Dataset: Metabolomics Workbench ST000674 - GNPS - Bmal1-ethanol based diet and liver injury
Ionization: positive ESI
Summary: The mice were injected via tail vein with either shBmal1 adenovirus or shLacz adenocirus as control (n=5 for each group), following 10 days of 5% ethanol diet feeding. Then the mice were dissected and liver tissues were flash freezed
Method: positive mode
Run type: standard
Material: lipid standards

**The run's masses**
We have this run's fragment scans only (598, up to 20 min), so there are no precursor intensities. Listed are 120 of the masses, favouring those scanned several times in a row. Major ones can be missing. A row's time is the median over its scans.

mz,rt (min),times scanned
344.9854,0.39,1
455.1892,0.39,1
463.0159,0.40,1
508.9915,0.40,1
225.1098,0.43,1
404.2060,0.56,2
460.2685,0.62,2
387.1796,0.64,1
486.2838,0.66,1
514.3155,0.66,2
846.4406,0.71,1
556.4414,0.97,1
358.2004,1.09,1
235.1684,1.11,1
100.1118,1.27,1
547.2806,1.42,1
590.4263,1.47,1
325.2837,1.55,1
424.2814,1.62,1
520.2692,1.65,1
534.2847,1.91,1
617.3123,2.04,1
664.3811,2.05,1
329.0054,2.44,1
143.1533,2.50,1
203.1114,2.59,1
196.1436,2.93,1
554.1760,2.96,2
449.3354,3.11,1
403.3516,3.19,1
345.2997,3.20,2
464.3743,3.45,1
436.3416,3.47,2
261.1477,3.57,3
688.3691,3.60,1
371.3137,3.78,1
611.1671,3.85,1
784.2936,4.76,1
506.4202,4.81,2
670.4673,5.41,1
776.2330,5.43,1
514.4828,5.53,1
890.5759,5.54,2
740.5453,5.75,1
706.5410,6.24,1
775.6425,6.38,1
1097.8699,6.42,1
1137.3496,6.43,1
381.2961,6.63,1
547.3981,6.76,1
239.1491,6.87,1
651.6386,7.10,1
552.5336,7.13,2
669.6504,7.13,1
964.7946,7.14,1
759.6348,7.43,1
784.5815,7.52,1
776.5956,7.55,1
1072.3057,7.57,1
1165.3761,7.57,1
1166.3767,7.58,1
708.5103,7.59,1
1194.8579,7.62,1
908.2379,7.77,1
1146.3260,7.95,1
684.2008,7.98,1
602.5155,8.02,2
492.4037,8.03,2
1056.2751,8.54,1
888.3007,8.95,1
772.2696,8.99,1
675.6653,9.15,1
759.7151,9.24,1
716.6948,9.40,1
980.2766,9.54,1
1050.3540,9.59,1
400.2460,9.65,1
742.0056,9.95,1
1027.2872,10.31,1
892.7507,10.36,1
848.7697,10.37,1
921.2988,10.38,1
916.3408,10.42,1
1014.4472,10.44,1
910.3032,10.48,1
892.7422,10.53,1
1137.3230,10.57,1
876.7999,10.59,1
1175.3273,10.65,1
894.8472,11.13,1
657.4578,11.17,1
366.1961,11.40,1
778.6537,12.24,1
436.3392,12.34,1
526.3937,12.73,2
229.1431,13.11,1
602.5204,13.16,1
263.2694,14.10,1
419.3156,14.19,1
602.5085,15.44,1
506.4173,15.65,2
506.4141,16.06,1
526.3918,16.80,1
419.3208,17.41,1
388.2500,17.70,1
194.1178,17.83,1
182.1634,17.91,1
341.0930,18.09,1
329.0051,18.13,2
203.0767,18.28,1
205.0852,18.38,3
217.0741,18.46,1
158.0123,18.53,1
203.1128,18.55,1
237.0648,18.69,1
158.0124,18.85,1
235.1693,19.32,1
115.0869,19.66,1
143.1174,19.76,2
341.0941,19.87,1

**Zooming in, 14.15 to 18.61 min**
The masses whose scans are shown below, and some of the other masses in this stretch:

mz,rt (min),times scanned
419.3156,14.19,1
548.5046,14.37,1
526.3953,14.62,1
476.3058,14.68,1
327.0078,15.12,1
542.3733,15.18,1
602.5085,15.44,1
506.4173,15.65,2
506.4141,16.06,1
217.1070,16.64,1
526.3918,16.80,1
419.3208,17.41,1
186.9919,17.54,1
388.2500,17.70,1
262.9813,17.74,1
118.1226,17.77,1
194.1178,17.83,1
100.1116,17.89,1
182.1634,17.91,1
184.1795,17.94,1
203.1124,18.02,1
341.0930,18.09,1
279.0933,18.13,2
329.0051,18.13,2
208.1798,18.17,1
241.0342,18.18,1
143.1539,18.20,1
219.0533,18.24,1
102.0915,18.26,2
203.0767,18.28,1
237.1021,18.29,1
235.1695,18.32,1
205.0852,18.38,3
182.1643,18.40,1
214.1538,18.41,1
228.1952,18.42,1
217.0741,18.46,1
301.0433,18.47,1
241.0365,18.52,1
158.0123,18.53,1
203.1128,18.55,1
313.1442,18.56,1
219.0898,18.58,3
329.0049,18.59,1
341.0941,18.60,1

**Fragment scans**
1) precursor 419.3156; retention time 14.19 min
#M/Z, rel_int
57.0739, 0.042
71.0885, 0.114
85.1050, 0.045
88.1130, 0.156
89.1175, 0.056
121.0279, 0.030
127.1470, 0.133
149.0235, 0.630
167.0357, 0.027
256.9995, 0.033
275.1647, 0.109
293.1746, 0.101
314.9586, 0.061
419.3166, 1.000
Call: Tentative composition C26H43O4+. The call may need more than this one scan.
Assigned peaks:
419.3166 = precursor
293.1746 = C17H25O4+
275.1647 = C17H23O3+
149.0235 = C8H5O3+
121.0279 = C7H5O2+

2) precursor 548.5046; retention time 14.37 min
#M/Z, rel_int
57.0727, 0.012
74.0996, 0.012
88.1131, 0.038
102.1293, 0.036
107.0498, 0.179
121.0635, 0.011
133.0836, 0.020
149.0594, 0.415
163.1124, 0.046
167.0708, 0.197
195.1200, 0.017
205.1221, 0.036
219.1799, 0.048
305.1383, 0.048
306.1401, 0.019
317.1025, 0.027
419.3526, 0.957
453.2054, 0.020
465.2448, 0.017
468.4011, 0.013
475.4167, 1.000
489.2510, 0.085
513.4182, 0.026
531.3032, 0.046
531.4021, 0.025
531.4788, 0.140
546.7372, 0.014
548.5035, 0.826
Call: [M+NH4]+ of C35H62O3; probably Irganox 1076, CCCCCCCCCCCCCCCCCCOC(=O)CCc1cc(C(C)(C)C)c(O)c(C(C)(C)C)c1 or a near isomer. Class: Fatty Acyls.
Assigned peaks:
548.5035 = precursor
531.4788 = C35H63O3+
475.4167 = C31H55O3+
419.3526 = C27H47O3+
167.0708 = C9H11O3+
163.1124 = C11H15O+
149.0594 = C9H9O2+
107.0498 = C7H7O+
Possible structures for C35H62O3 [M+NH4]+ (probability):
0.38 Irganox 1076, CCCCCCCCCCCCCCCCCCOC(=O)CCc1cc(C(C)(C)C)c(O)c(C(C)(C)C)c1
0.03 octadecyl 3-(2,3-ditert-butyl-4-hydroxyphenyl)propanoate, CCCCCCCCCCCCCCCCCCOC(=O)CCc1ccc(O)c(C(C)(C)C)c1C(C)(C)C
0.59 something else

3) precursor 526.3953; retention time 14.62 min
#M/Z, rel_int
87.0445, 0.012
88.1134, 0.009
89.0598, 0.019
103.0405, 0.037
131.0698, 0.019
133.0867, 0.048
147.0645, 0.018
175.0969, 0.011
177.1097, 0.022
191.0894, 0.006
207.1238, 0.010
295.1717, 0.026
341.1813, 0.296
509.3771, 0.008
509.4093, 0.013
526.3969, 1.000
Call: C26H56NO9+; most likely C26H52O9 as [M+NH4]+. No structure assigned. Class: Carboxylic acids and derivatives.
Assigned peaks:
526.3969 = precursor
341.1813 = C14H29O9+
147.0645 = C6H11O4+
133.0867 = C6H13O3+
131.0698 = C6H11O3+
89.0598 = C4H9O2+
87.0445 = C4H7O2+

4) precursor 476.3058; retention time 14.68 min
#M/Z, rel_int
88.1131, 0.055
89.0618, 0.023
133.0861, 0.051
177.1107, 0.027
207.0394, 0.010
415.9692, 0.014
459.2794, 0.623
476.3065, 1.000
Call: [M+NH4]+ of C20H42O11: decaethylene glycol, OCCOCCOCCOCCOCCOCCOCCOCCOCCOCCO.
Assigned peaks:
476.3065 = precursor
459.2794 = C20H43O11+
133.0861 = C6H13O3+ (*CCOCCOCCO)
Possible structures for C20H42O11 [M+NH4]+ (probability):
0.92 decaethylene glycol, OCCOCCOCCOCCOCCOCCOCCOCCOCCOCCO
0.08 something else

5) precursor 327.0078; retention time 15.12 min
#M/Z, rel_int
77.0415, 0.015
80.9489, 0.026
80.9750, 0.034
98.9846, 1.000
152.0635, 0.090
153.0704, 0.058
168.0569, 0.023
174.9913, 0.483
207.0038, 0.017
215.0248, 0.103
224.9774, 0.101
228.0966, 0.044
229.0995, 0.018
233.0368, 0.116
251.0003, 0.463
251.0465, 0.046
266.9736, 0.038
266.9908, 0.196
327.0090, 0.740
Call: C9H19Cl3O4P+; most likely C9H18Cl3O4P as [M+H]+. No structure assigned.

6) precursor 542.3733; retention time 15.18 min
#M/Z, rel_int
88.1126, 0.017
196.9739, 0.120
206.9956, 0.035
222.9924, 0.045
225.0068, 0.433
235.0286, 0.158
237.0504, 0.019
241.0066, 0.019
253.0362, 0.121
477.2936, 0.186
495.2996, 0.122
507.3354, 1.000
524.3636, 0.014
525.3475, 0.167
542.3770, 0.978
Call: Losses from the precursor: NH3 to 525.3475, H2O + NH3 to 507.3354. No confident formula. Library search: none.

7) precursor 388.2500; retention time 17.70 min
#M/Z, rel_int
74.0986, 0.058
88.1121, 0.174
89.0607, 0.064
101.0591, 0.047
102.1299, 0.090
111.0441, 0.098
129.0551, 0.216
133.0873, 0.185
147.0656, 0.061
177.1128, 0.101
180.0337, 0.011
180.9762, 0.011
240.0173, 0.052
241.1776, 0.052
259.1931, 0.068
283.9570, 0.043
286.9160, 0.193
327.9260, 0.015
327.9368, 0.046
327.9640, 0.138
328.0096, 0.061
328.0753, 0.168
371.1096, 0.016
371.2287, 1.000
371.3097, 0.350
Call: Low-mass fragments fit 89.0607 C4H9O2+, 88.1121 C5H14N+. No confident formula. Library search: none.

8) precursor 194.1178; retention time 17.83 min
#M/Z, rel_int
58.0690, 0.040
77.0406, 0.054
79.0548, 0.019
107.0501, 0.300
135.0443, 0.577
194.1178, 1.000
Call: The ion is C11H16NO2+.
Assigned peaks:
194.1178 = precursor
135.0443 = C8H7O2+
107.0501 = C7H7O+

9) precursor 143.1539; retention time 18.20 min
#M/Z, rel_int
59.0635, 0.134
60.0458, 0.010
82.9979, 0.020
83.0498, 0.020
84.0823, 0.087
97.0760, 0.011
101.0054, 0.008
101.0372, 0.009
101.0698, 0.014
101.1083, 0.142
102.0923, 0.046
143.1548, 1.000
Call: Tentative composition C8H19N2+. The call may need more than this one scan.

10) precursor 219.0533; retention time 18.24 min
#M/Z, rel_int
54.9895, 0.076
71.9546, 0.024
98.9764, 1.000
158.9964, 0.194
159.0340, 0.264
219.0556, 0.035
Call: Reads as metal adduct ion.

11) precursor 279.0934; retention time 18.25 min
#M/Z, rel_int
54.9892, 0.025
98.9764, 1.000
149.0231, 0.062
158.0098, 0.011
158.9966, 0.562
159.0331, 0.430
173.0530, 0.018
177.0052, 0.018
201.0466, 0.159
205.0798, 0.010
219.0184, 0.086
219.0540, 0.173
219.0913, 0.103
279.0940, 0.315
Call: The ion is C18H16OP+. Much of the strong signal is not assigned to this ion.

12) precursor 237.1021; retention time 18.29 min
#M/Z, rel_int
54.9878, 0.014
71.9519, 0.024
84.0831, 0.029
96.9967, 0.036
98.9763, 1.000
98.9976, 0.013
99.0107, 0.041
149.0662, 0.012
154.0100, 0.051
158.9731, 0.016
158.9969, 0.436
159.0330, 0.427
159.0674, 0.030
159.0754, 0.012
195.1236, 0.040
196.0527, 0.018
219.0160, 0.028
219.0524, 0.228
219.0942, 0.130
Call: Probably not a sample metabolite as such: calcium adduct ion, CaC9H20NO2Na+.

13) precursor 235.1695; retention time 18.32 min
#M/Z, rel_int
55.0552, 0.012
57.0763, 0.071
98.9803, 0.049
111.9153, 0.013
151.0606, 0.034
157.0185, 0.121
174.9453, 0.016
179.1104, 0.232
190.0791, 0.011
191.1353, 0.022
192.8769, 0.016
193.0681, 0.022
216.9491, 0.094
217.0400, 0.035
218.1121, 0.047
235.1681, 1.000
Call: Tentative composition C15H23O2+.

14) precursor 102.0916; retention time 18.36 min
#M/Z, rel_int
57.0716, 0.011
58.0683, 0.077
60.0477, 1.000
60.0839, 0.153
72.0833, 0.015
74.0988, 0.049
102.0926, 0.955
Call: Tentative composition C5H12NO+.

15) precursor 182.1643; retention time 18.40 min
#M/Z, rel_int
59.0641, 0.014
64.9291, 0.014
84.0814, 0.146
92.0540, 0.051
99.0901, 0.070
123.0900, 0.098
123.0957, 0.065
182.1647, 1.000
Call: Tentative composition C10H20N3+.

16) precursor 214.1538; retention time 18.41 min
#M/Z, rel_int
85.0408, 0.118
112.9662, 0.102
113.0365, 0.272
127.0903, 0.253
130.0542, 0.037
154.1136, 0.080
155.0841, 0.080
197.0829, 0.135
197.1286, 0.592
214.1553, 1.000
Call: The ion is C10H20N3O2+. A better scan would help confirm this.

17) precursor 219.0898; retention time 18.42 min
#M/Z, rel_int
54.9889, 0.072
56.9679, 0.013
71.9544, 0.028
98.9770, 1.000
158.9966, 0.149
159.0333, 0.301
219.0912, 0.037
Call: Reads as metal adduct ion.

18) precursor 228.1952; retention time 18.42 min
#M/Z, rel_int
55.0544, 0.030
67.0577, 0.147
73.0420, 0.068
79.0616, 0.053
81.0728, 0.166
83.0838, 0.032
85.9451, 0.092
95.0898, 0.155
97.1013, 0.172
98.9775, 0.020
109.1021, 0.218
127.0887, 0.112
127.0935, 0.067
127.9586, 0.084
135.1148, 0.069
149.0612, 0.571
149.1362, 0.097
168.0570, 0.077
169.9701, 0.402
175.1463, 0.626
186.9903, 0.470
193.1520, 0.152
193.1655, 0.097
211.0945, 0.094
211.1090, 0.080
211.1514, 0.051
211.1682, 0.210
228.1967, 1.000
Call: Losses from the precursor: NH3 to 211.1682. Low-mass fragments fit 109.1021 C8H13+, 97.1013 C7H13+. No confident formula. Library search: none.

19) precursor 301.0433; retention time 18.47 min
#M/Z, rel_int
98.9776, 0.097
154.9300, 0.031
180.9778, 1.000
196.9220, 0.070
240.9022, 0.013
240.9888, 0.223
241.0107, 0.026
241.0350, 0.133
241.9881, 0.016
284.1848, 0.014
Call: Reads as inorganic or metal-containing ion.

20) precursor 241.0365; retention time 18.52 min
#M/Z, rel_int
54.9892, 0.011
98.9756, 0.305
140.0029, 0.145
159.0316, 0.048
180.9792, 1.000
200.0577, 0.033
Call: Formula candidates: C10H10ClN2O3+, score 0.31. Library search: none.

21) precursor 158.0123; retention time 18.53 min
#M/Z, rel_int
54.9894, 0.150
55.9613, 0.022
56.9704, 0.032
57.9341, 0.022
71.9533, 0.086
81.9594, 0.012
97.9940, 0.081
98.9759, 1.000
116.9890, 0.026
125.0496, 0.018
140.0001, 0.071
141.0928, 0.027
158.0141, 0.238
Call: Reads as inorganic or metal-containing ion.

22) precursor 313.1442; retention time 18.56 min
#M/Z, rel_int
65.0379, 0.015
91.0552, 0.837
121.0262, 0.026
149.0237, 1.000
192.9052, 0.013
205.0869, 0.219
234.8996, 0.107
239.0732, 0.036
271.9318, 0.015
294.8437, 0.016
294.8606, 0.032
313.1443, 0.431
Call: [M+H]+ of C19H20O4; probably Benzyl butyl phthalate, CCCCOC(=O)c1ccccc1C(=O)OCc1ccccc1 or a near isomer. Class: Benzene and substituted derivatives.
Assigned peaks:
313.1443 = precursor
205.0869 = C12H13O3+
149.0237 = C8H5O3+
91.0552 = C7H7+
Possible structures for C19H20O4 [M+H]+ (probability):
0.45 Benzyl butyl phthalate, CCCCOC(=O)c1ccccc1C(=O)OCc1ccccc1
0.55 something else

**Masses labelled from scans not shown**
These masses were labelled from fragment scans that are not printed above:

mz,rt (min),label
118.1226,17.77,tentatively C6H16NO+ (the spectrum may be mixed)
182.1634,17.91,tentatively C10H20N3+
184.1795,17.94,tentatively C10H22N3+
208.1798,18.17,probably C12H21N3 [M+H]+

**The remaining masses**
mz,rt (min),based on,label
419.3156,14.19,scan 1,tentatively C26H43O4+
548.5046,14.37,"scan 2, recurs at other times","likely Irganox 1076 or an isomer, C35H62O3 [M+NH4]+, usually a lab contaminant (perhaps background, or a peak's tail)"
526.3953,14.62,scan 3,probably C26H52O9 [M+NH4]+
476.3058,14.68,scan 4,"decaethylene glycol, C20H42O11 [M+NH4]+, usually a lab contaminant"
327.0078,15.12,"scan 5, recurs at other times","probably C9H18Cl3O4P [M+H]+ (perhaps background, or a peak's tail)"
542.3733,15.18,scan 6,unknown
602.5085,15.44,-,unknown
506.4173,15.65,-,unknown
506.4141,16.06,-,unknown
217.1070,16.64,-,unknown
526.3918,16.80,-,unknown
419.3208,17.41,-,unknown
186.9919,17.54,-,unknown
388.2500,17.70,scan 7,unknown
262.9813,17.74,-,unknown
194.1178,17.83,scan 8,C11H16NO2+
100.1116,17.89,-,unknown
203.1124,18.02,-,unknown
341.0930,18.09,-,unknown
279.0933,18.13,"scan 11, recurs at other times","probably C18H16OP+ (the spectrum may be mixed) (perhaps background, or a peak's tail)"
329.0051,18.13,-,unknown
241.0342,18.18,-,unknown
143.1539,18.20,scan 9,tentatively C8H19N2+
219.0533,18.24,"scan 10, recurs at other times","probably a metal adduct ion (perhaps background, or a peak's tail)"
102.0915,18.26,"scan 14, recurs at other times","tentatively C5H12NO+ (perhaps background, or a peak's tail)"
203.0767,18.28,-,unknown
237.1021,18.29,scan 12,probably a calcium adduct ion
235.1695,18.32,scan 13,tentatively C15H23O2+
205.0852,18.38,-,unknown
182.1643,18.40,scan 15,tentatively C10H20N3+
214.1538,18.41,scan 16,probably C10H20N3O2+
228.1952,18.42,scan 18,unknown
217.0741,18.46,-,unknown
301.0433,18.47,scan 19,probably an inorganic or metal-containing ion
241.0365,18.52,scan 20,unknown
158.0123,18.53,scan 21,probably an inorganic or metal-containing ion
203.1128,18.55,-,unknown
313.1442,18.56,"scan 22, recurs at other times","likely Benzyl butyl phthalate or an isomer, C19H20O4 [M+H]+, usually a lab contaminant (perhaps background, or a peak's tail)"
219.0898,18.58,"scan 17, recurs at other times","probably a metal adduct ion (perhaps background, or a peak's tail)"
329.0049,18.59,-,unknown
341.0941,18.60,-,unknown